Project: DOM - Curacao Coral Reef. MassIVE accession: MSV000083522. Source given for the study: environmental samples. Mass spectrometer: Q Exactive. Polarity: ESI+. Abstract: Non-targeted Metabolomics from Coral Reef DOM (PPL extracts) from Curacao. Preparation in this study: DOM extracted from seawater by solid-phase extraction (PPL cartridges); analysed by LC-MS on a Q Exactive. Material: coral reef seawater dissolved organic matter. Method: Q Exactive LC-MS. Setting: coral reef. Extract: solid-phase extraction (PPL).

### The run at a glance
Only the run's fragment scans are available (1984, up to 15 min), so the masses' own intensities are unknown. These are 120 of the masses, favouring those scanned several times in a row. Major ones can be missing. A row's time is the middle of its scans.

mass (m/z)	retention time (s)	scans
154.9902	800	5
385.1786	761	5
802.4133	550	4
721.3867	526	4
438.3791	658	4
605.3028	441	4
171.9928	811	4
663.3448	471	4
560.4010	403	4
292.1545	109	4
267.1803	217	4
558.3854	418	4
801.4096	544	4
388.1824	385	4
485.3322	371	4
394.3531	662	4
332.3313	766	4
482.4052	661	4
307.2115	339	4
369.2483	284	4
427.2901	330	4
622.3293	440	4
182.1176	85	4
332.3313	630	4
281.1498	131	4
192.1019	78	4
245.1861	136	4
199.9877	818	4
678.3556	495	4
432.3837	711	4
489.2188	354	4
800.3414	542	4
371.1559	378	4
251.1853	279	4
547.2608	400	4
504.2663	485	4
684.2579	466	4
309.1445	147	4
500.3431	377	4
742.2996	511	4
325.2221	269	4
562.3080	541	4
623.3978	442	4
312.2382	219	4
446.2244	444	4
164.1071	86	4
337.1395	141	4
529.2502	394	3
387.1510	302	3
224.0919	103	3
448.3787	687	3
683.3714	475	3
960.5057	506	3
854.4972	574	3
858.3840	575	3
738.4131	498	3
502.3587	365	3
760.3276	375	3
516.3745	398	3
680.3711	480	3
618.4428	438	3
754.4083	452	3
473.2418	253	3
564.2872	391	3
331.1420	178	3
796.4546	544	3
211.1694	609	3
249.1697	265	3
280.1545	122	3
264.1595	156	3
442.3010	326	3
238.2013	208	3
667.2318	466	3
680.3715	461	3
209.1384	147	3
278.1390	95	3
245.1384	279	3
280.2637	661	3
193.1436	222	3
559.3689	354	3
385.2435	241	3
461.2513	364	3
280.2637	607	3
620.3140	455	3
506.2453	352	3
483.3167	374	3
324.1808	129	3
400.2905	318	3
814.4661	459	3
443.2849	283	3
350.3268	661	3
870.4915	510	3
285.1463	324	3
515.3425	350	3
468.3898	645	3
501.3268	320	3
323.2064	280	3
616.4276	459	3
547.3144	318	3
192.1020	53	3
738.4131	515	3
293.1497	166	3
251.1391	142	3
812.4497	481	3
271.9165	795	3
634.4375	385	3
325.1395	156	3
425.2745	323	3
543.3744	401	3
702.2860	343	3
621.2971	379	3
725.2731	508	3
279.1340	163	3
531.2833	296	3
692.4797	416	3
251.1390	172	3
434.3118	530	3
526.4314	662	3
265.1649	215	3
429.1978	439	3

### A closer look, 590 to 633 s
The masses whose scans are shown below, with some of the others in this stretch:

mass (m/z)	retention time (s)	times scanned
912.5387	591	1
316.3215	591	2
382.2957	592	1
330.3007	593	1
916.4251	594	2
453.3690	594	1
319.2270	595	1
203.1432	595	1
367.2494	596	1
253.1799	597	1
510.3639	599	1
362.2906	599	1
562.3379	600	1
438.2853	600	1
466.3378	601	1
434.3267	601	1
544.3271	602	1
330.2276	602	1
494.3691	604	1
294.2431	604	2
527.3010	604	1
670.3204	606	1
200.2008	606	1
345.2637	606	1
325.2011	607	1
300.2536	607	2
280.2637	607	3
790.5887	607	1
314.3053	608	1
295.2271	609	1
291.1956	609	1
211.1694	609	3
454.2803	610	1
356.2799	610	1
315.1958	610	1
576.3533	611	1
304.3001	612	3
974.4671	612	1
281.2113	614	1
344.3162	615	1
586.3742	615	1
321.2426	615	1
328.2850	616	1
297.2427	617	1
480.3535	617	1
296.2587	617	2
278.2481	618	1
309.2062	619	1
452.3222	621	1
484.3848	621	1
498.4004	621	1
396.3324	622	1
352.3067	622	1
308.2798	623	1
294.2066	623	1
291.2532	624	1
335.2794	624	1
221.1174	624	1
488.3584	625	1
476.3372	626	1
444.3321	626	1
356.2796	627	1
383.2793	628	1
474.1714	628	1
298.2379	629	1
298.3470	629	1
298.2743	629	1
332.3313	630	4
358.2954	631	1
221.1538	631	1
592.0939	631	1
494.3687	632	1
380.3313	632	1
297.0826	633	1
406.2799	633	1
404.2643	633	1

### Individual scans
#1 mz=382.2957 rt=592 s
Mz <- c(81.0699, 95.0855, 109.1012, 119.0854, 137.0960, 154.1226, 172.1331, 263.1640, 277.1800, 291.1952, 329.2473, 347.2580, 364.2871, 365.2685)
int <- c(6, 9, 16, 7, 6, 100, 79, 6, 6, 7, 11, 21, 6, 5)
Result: Composition C22H40NO4+; not identified further. (p = 1.00).
Annotated peaks: 81.0699: C6H9+; 95.0855: C7H11+; 109.1012: C8H13+; 119.0854: C9H11+; 137.0960: C9H13O+; 154.1226: C9H16NO+; 172.1331: C9H18NO2+; 329.2473: C22H33O2+ loss of 2 H2O + NH3; 347.2580: C22H35O3+ loss of H2O + NH3; 365.2685: C22H37O4+ loss of NH3

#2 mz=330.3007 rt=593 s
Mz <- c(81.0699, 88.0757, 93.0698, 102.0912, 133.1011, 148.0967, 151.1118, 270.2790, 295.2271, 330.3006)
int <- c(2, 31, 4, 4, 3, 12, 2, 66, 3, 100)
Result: Composition C19H40NO3+; not identified further. (p = 0.99).
Annotated peaks: 88.0757: C4H10NO+; 93.0698: C7H9+; 102.0912: C5H12NO+; 133.1011: C10H13+; 148.0967: C6H14NO3+; 270.2790: C17H36NO+ loss of C2H4O2; 330.3006: precursor

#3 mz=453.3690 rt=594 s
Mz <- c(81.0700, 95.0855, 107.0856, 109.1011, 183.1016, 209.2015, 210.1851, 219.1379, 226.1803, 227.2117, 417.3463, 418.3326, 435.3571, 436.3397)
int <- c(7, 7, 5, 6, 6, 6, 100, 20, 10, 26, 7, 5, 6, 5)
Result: Best ion formula, uncertain: C26H49N2O4+. (p = 0.87).
Annotated peaks: 81.0700: C6H9+; 95.0855: C7H11+; 107.0856: C8H11+; 109.1011: C8H13+; 183.1016: C10H15O3+; 209.2015: C13H25N2+; 210.1851: C13H24NO+; 219.1379: C14H19O2+; 226.1803: C13H24NO2+; 227.2117: C13H27N2O+; 417.3463: C26H45N2O2+ loss of 2 H2O; 418.3326: C26H44NO3+ loss of H2O + NH3; 435.3571: C26H47N2O3+ loss of H2O

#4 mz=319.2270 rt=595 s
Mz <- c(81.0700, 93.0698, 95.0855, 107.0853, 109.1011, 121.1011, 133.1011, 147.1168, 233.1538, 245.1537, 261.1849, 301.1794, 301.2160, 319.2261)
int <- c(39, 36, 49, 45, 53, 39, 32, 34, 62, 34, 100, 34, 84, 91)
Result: Composition C20H31O3+; not identified further. (p = 1.00).
Annotated peaks: 81.0700: C6H9+; 93.0698: C7H9+; 95.0855: C7H11+; 107.0853: C8H11+; 109.1011: C8H13+; 121.1011: C9H13+; 133.1011: C10H13+; 147.1168: C11H15+; 233.1538: C15H21O2+ loss of C5H10O; 245.1537: C16H21O2+ loss of C4H10O; 261.1849: C17H25O2+ loss of C3H6O; 301.2160: C20H29O2+ loss of H2O; 319.2261: precursor

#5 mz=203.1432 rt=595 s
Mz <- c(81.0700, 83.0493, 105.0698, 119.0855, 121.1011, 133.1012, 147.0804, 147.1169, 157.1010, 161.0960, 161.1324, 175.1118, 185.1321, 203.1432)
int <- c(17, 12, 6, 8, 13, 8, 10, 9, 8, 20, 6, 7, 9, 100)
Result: Composition C14H19O+; not identified further. (p = 1.00).
Annotated peaks: 81.0700: C6H9+; 83.0493: C5H7O+; 105.0698: C8H9+ loss of C6H10O; 119.0855: C9H11+ loss of C5H8O; 121.1011: C9H13+ loss of C5H6O; 133.1012: C10H13+ loss of C4H6O; 147.0804: C10H11O+ loss of C4H8; 147.1169: C11H15+ loss of C3H4O; 157.1010: C12H13+ loss of C2H6O; 161.0960: C11H13O+ loss of C3H6; 161.1324: C12H17+ loss of C2H2O; 175.1118: C12H15O+ loss of C2H4; 185.1321: C14H17+ loss of H2O; 203.1432: precursor

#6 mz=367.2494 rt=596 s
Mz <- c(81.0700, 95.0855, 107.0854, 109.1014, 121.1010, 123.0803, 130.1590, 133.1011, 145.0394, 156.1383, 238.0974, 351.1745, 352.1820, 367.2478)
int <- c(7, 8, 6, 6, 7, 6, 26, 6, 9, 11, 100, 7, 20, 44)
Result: Low-mass fragments fit 156.1383 C9H18NO+, 133.1011 C10H13+, 130.1590 C8H20N+, 123.0803 C8H11O+, 121.1010 C9H13+, 109.1014 C8H13+, 107.0854 C8H11+, 95.0855 C7H11+, 81.0700 C6H9+. Tentative formulas, best first: C22H31N4O+ 0.48. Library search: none.

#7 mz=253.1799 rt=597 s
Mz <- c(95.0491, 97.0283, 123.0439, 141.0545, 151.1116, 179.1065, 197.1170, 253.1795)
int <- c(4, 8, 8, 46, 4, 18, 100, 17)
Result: Ion C15H25O3+, likely [M+H]+ of C15H24O3; structure open. (p = 0.94).
Candidates for C15H24O3 [M+H]+, with the chance of each: 5,7-ditert-butyl-8-oxabicyclo[3.2.1]octane-3,6-dione, CC(C)(C)C1C(=O)C2(C(C)(C)C)CC(=O)CC1O2: 9%; CC(C)(C)CC(=O)C=CC=CC(=O)OC(C)(C)C (in silico): 4%; something else: 87%
Annotated peaks: 97.0283: C5H5O2+; 123.0439: C7H7O2+; 141.0545: C7H9O3+; 179.1065: C11H15O2+ loss of C4H10O; 197.1170: C11H17O3+ loss of C4H8; 253.1795: precursor

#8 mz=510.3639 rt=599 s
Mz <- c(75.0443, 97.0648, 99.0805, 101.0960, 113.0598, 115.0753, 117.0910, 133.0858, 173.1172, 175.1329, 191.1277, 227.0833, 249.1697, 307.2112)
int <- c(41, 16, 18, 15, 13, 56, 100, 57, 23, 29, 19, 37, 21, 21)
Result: Ion C25H52NO9+, likely [M+NH4]+ of C25H48O9; structure open. (p = 0.96).
Annotated peaks: 75.0443: C3H7O2+; 97.0648: C6H9O+; 99.0805: C6H11O+; 101.0960: C6H13O+; 113.0598: C6H9O2+; 115.0753: C6H11O2+; 117.0910: C6H13O2+; 133.0858: C6H13O3+; 173.1172: C9H17O3+; 175.1329: C9H19O3+; 191.1277: C9H19O4+; 249.1697: C12H25O5+; 307.2112: C15H31O6+

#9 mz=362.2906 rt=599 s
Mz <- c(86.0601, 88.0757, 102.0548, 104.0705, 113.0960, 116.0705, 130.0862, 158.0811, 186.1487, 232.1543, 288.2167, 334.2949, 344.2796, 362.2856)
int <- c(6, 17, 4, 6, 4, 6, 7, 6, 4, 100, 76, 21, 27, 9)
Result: Ion C19H40NO5+, likely [M+H]+ of C19H39NO5; structure open. (p = 0.96).
Annotated peaks: 86.0601: C4H8NO+; 88.0757: C4H10NO+; 102.0548: C4H8NO2+; 104.0705: C4H10NO2+; 116.0705: C5H10NO2+; 130.0862: C6H12NO2+; 158.0811: C7H12NO3+; 186.1487: C10H20NO2+; 232.1543: C11H22NO4+; 288.2167: C15H30NO4+ loss of C4H10O; 334.2949: C18H40NO4+ loss of CO; 344.2796: C19H38NO4+ loss of H2O

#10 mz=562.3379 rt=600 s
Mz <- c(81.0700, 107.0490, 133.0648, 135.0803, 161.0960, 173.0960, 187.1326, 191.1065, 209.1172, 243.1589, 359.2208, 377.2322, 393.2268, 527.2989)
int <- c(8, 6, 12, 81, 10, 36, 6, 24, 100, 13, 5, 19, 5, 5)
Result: Ion C31H48NO8+, likely [M+NH4]+ of C31H44O8; structure open. (p = 0.96). Class: Benzene and substituted derivatives.
Annotated peaks: 81.0700: C6H9+; 107.0490: C7H7O+; 133.0648: C9H9O+; 135.0803: C9H11O+; 161.0960: C11H13O+; 173.0960: C12H13O+; 187.1326: C10H19O3+; 191.1065: C12H15O2+; 209.1172: C12H17O3+; 243.1589: C13H23O4+; 359.2208: C22H31O4+; 377.2322: C22H33O5+; 393.2268: C22H33O6+; 527.2989: C31H43O7+ loss of H2O + NH3

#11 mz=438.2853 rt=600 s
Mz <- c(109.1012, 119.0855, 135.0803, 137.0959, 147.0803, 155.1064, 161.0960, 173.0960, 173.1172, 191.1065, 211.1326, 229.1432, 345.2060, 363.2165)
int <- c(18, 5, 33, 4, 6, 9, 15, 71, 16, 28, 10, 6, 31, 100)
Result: Composition C24H40NO6+; not identified further. (p = 0.99).
Annotated peaks: 109.1012: C8H13+; 119.0855: C9H11+; 135.0803: C9H11O+; 147.0803: C10H11O+; 155.1064: C9H15O2+; 161.0960: C11H13O+; 173.0960: C12H13O+; 173.1172: C9H17O3+; 191.1065: C12H15O2+; 211.1326: C12H19O3+; 229.1432: C12H21O4+; 345.2060: C21H29O4+; 363.2165: C21H31O5+ loss of C3H9NO

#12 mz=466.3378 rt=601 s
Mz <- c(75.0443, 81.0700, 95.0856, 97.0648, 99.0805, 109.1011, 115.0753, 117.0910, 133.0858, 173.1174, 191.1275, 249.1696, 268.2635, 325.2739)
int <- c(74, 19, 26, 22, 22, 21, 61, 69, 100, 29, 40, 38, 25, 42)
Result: Best ion formula, uncertain: C23H48NO8+. (p = 0.80).
Annotated peaks: 75.0443: C3H7O2+; 81.0700: C6H9+; 95.0856: C7H11+; 97.0648: C6H9O+; 99.0805: C6H11O+; 109.1011: C8H13+; 115.0753: C6H11O2+; 117.0910: C6H13O2+; 133.0858: C6H13O3+; 173.1174: C9H17O3+; 191.1275: C9H19O4+; 249.1696: C12H25O5+; 268.2635: C17H34NO+; 325.2739: C20H37O3+

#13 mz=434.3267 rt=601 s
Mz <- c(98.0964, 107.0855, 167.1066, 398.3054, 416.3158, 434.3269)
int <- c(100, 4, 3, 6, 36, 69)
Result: Composition C26H44NO4+; not identified further. (p = 1.00).
Annotated peaks: 98.0964: C6H12N+; 398.3054: C26H40NO2+ loss of 2 H2O; 416.3158: C26H42NO3+ loss of H2O; 434.3269: precursor

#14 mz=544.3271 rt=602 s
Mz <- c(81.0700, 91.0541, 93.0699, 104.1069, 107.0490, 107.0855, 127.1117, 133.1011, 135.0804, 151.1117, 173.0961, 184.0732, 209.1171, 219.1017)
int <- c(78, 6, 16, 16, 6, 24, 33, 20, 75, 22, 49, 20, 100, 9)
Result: Ion C31H46NO7+, likely [M+NH4]+ of C31H42O7; structure open. (p = 0.95).
Annotated peaks: 81.0700: C6H9+; 91.0541: C7H7+; 93.0699: C7H9+; 107.0490: C7H7O+; 107.0855: C8H11+; 127.1117: C8H15O+; 133.1011: C10H13+; 135.0804: C9H11O+; 151.1117: C10H15O+; 173.0961: C12H13O+; 209.1171: C12H17O3+; 219.1017: C13H15O3+

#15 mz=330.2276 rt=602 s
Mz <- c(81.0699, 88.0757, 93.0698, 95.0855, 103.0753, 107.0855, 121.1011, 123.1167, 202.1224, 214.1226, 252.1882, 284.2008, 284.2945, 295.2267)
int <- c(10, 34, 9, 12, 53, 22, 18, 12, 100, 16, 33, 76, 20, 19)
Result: Best ion formula, uncertain: C17H32NO5+.

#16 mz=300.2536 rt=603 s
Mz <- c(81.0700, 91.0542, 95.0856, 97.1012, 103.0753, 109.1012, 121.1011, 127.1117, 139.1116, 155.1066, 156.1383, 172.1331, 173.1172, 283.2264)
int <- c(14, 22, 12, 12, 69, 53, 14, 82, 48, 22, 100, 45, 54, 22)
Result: Composition C17H34NO3+; not identified further. (p = 0.99).
Annotated peaks: 81.0700: C6H9+; 91.0542: C7H7+; 95.0856: C7H11+; 97.1012: C7H13+; 103.0753: C5H11O2+; 109.1012: C8H13+; 121.1011: C9H13+; 127.1117: C8H15O+; 139.1116: C9H15O+; 155.1066: C9H15O2+; 156.1383: C9H18NO+; 172.1331: C9H18NO2+; 173.1172: C9H17O3+; 283.2264: C17H31O3+ loss of NH3

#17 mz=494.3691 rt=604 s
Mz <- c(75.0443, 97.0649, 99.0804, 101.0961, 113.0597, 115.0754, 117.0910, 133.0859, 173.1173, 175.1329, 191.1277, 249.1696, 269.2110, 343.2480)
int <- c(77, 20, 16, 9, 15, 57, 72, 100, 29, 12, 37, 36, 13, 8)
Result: Ion C25H52NO8+, likely [M+NH4]+ of C25H48O8; structure open. (p = 0.95).
Annotated peaks: 75.0443: C3H7O2+; 97.0649: C6H9O+; 99.0804: C6H11O+; 101.0961: C6H13O+; 113.0597: C6H9O2+; 115.0754: C6H11O2+; 117.0910: C6H13O2+; 133.0859: C6H13O3+; 173.1173: C9H17O3+; 175.1329: C9H19O3+; 191.1277: C9H19O4+; 249.1696: C12H25O5+; 269.2110: C16H29O3+

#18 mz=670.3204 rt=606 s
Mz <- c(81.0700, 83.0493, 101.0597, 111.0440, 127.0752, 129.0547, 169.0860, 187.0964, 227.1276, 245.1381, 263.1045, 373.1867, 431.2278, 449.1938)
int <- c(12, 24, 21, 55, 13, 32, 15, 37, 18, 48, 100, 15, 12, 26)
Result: Low-mass fragments fit 129.0547 C6H9O3+, 127.0752 C7H11O2+, 111.0440 C6H7O2+, 101.0597 C5H9O2+, 83.0493 C5H7O+, 81.0700 C6H9+. Tentative formulas, best first: C29H53NO14P+ 0.35; C34H49NNaO11+ 0.10. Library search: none.

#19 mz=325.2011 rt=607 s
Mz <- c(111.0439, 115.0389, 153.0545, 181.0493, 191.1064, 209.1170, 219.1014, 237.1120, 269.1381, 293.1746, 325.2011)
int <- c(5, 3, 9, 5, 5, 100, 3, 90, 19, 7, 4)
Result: Best ion formula, uncertain: C18H29O5+. (p = 0.84).
Annotated peaks: 111.0439: C6H7O2+; 153.0545: C8H9O3+; 181.0493: C9H9O4+; 191.1064: C12H15O2+; 209.1170: C12H17O3+; 237.1120: C13H17O4+ loss of C5H12O; 269.1381: C14H21O5+ loss of C4H8; 293.1746: C17H25O4+ loss of CH4O; 325.2011: precursor

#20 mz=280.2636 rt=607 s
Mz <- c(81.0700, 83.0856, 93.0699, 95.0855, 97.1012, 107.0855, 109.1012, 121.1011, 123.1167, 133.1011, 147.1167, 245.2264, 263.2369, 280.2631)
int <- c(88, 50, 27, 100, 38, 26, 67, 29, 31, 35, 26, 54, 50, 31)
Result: Composition C18H34NO+; not identified further. (p = 0.99).
Annotated peaks: 81.0700: C6H9+; 83.0856: C6H11+; 93.0699: C7H9+; 95.0855: C7H11+; 97.1012: C7H13+; 107.0855: C8H11+; 109.1012: C8H13+; 121.1011: C9H13+; 123.1167: C9H15+; 133.1011: C10H13+; 147.1167: C11H15+; 245.2264: C18H29+ loss of H2O + NH3; 263.2369: C18H31O+ loss of NH3; 280.2631: precursor

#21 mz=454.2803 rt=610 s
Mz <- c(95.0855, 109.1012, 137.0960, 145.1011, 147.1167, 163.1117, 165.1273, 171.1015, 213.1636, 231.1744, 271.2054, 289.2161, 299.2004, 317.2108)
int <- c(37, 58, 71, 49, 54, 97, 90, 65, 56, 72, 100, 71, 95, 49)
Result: Ion C24H40NO7+, likely [M+NH4]+ of C24H36O7; structure open. (p = 0.99).
Annotated peaks: 95.0855: C7H11+; 109.1012: C8H13+; 137.0960: C9H13O+; 145.1011: C11H13+; 147.1167: C11H15+; 163.1117: C11H15O+; 165.1273: C11H17O+; 171.1015: C9H15O3+; 213.1636: C16H21+; 231.1744: C16H23O+; 271.2054: C19H27O+; 289.2161: C19H29O2+; 317.2108: C20H29O3+

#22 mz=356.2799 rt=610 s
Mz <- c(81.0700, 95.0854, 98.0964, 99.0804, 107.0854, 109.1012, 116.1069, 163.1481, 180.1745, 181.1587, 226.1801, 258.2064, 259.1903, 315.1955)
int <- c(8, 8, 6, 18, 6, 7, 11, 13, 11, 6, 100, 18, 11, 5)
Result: Composition C20H38NO4+; not identified further. (p = 0.98).
Annotated peaks: 81.0700: C6H9+; 95.0854: C7H11+; 99.0804: C6H11O+; 107.0854: C8H11+; 109.1012: C8H13+; 163.1481: C12H19+; 180.1745: C12H22N+; 181.1587: C12H21O+; 226.1801: C13H24NO2+; 258.2064: C14H28NO3+ loss of C6H10O; 259.1903: C14H27O4+ loss of C6H11N

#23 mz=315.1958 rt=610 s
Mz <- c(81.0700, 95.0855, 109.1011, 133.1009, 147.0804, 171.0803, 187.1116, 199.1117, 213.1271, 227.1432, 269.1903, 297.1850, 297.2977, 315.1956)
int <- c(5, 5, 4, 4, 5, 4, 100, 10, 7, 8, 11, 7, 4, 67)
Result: [M+H]+ of C20H26O3. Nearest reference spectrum 1,4a-dimethyl-9-oxo-7-propan-2-yl-3,4,10,10a-tetrahydro-2H-phenanthrene-1-carboxylic acid, CC(C)c1ccc2c(c1)C(=O)CC1C(C)(C(=O)O)CCCC21C; the fit is partial, so an isomer is as likely.
Annotated peaks: 147.0804: C10H11O+; 171.0803: C12H11O+; 187.1116: C13H15O+; 199.1117: C14H15O+; 213.1271: C15H17O+; 227.1432: C16H19O+ loss of C4H8O2; 269.1903: C19H25O+ loss of CH2O2; 315.1956: precursor

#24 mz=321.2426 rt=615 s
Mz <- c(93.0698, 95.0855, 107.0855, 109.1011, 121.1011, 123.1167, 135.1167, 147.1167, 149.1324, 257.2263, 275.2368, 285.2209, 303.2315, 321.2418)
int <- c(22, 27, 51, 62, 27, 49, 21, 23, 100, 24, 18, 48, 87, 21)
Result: Composition C20H33O3+; not identified further. (p = 1.00).
Annotated peaks: 93.0698: C7H9+; 95.0855: C7H11+; 107.0855: C8H11+; 109.1011: C8H13+; 121.1011: C9H13+; 123.1167: C9H15+; 135.1167: C10H15+; 147.1167: C11H15+; 149.1324: C11H17+; 257.2263: C19H29+ loss of CH2O2 + H2O; 275.2368: C19H31O+ loss of CH2O2; 285.2209: C20H29O+ loss of 2 H2O; 303.2315: C20H31O2+ loss of H2O; 321.2418: precursor

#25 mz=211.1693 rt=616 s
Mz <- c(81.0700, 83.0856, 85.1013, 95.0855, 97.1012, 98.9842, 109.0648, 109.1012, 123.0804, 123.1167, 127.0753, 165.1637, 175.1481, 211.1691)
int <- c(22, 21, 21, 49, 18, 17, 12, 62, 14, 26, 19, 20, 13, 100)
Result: Ion C13H23O2+, likely [M+H]+ of C13H22O2; structure open. (p = 0.98).
Annotated peaks: 81.0700: C6H9+; 83.0856: C6H11+; 85.1013: C6H13+; 95.0855: C7H11+; 97.1012: C7H13+; 109.0648: C7H9O+; 109.1012: C8H13+; 123.0804: C8H11O+ loss of C5H12O; 123.1167: C9H15+ loss of C4H8O2; 127.0753: C7H11O2+ loss of C6H12; 165.1637: C12H21+ loss of CH2O2; 175.1481: C13H19+ loss of 2 H2O; 211.1691: precursor

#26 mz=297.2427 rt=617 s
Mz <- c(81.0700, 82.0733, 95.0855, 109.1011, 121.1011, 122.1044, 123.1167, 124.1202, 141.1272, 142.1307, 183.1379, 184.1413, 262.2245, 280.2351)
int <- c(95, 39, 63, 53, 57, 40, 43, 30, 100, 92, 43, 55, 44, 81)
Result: Ion C18H33O3+, likely [M+H]+ of C18H32O3; structure open. (p = 0.78).
Annotated peaks: 81.0700: C6H9+; 95.0855: C7H11+; 109.1011: C8H13+; 121.1011: C9H13+; 123.1167: C9H15+; 141.1272: C9H17O+; 183.1379: C11H19O2+

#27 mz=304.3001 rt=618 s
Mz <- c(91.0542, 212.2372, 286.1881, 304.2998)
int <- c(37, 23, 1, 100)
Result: Composition C21H38N+; not identified further. (p = 1.00).
Annotated peaks: 91.0542: C7H7+; 212.2372: C14H30N+ loss of C7H8; 304.2998: precursor

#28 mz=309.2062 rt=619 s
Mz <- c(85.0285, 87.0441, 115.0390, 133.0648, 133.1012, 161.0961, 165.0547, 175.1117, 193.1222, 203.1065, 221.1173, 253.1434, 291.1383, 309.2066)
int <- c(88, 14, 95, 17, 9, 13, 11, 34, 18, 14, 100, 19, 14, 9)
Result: Composition C18H29O4+; not identified further. (p = 0.97).
Annotated peaks: 85.0285: C4H5O2+; 87.0441: C4H7O2+; 115.0390: C5H7O3+; 133.0648: C9H9O+; 133.1012: C10H13+; 161.0961: C11H13O+; 165.0547: C9H9O3+; 175.1117: C12H15O+; 193.1222: C12H17O2+; 221.1173: C13H17O3+ loss of C5H12O; 253.1434: C14H21O4+ loss of C4H8; 309.2066: precursor

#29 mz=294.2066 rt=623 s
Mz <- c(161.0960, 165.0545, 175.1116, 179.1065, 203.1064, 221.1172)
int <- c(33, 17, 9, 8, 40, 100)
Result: Composition C17H28NO3+; not identified further. (p = 1.00).
Annotated peaks: 161.0960: C11H13O+; 165.0545: C9H9O3+; 175.1116: C12H15O+; 179.1065: C11H15O2+; 221.1172: C13H17O3+ loss of C4H11N

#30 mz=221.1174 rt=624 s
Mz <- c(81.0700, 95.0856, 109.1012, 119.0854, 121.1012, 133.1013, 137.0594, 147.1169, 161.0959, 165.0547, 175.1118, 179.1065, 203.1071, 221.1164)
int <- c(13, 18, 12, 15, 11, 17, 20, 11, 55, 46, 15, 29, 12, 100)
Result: Composition C13H17O3+; not identified further. This ion alone may not settle the call. (p = 0.98).
Annotated peaks: 81.0700: C6H9+; 95.0856: C7H11+; 109.1012: C8H13+; 119.0854: C9H11+; 121.1012: C9H13+; 133.1013: C10H13+ loss of C3H4O3; 137.0594: C8H9O2+ loss of C5H8O; 147.1169: C11H15+ loss of C2H2O3; 161.0959: C11H13O+ loss of C2H4O2; 165.0547: C9H9O3+ loss of C4H8; 175.1118: C12H15O+ loss of CH2O2; 179.1065: C11H15O2+ loss of C2H2O; 203.1071: C13H15O2+ loss of H2O; 221.1164: precursor

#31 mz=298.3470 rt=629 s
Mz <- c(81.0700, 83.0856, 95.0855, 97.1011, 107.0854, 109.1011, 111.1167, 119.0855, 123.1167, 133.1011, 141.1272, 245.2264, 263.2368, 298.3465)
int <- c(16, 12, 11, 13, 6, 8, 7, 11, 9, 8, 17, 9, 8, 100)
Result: Best ion formula, uncertain: C20H44N+.

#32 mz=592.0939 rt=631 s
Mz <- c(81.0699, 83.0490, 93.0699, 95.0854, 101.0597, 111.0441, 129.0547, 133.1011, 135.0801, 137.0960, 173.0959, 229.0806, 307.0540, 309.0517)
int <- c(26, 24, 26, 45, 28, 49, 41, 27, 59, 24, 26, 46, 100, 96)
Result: Low-mass fragments fit 137.0960 C9H13O+, 135.0801 C9H11O+, 133.1011 C10H13+, 129.0547 C6H9O3+, 111.0441 C6H7O2+, 101.0597 C5H9O2+, 95.0854 C7H11+, 93.0699 C7H9+, 83.0490 C5H7O+, 81.0699 C6H9+. No confident formula. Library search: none.

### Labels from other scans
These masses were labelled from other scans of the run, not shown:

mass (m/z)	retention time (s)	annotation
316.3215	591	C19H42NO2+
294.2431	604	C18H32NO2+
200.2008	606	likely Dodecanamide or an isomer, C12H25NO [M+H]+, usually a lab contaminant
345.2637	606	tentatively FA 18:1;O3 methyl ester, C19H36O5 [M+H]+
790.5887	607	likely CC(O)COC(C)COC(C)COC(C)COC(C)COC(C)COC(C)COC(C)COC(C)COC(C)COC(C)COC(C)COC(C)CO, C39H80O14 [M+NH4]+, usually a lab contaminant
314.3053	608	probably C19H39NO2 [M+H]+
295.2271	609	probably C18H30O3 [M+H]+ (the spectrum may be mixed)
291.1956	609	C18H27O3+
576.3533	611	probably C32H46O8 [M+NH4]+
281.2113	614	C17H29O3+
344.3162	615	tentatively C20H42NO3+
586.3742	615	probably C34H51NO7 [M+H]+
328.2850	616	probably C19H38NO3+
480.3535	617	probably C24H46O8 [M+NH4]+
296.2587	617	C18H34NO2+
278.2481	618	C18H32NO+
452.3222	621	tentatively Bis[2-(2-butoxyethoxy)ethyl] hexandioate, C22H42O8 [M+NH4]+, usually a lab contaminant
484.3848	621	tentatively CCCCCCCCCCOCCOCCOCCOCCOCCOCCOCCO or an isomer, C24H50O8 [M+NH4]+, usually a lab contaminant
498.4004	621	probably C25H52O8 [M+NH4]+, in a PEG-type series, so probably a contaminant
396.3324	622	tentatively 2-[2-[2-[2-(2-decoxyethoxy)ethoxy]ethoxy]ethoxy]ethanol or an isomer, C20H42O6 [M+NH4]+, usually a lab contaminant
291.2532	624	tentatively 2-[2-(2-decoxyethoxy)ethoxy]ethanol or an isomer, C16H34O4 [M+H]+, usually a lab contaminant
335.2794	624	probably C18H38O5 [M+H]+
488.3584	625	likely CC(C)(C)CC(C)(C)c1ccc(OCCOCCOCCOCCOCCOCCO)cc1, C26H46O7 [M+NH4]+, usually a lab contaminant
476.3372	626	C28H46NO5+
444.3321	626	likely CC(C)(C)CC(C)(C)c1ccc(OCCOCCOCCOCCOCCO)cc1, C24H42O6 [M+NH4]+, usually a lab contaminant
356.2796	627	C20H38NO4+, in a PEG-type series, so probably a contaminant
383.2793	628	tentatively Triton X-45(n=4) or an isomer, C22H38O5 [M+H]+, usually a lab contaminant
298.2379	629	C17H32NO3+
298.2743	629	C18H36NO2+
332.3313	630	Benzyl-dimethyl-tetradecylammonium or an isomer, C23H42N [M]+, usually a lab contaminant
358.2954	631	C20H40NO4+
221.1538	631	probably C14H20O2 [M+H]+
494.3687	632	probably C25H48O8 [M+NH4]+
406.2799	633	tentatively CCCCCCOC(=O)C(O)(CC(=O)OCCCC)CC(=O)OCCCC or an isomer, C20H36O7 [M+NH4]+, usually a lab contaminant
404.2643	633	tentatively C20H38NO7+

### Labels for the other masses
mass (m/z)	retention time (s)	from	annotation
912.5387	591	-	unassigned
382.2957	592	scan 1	C22H40NO4+
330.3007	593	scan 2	C19H40NO3+
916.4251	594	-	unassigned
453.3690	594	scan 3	tentatively C26H49N2O4+
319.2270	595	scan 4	C20H31O3+
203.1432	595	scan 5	C14H19O+
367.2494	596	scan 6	unassigned
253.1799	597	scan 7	probably C15H24O3 [M+H]+
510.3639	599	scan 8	probably C25H48O9 [M+NH4]+
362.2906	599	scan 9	probably C19H39NO5 [M+H]+
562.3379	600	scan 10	probably C31H44O8 [M+NH4]+
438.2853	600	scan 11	C24H40NO6+
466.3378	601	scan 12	tentatively C23H48NO8+
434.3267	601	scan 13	C26H44NO4+
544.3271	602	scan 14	probably C31H42O7 [M+NH4]+
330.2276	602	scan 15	tentatively C17H32NO5+
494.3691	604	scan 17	probably C25H48O8 [M+NH4]+
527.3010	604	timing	probably [M+H-H2O]+ of the molecule that gives 562.3379 (C31H44O8)
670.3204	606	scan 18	unassigned
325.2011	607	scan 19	tentatively C18H29O5+
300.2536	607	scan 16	C17H34NO3+
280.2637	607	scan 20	C18H34NO+
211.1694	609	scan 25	probably C13H22O2 [M+H]+
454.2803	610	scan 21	probably C24H36O7 [M+NH4]+
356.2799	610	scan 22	C20H38NO4+, in a PEG-type series, so probably a contaminant
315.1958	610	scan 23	tentatively 1,4a-dimethyl-9-oxo-7-propan-2-yl-3,4,10,10a-tetrahydro-2H-phenanthrene-1-carboxylic acid or an isomer, C20H26O3 [M+H]+
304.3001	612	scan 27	C21H38N+
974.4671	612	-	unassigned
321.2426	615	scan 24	C20H33O3+
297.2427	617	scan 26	probably C18H32O3 [M+H]+
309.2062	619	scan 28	C18H29O4+
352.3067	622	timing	probably [M+NH4]+ of the molecule that gives 335.2794 (C18H38O5)
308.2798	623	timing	probably [M+NH4]+ of the molecule that gives 291.2532 (tentatively 2-[2-(2-decoxyethoxy)ethoxy]ethanol or an isomer), usually a lab contaminant
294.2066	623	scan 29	C17H28NO3+
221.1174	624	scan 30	probably C13H17O3+
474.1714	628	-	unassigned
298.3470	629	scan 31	tentatively C20H44N+
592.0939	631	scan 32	unassigned
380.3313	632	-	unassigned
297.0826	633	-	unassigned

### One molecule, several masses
- At 600 s, 2 masses probably come from one molecule, C31H44O8: 562.3379 [M+NH4]+ and 527.3010 [M+H-H2O]+.
- At 624 s, 2 masses probably come from one molecule, tentatively 2-[2-(2-decoxyethoxy)ethoxy]ethanol or an isomer (C16H34O4), usually a lab contaminant: 291.2532 [M+H]+ and 308.2798 [M+NH4]+.
- At 624 s, 2 masses probably come from one molecule, C18H38O5: 335.2794 [M+H]+ and 352.3067 [M+NH4]+.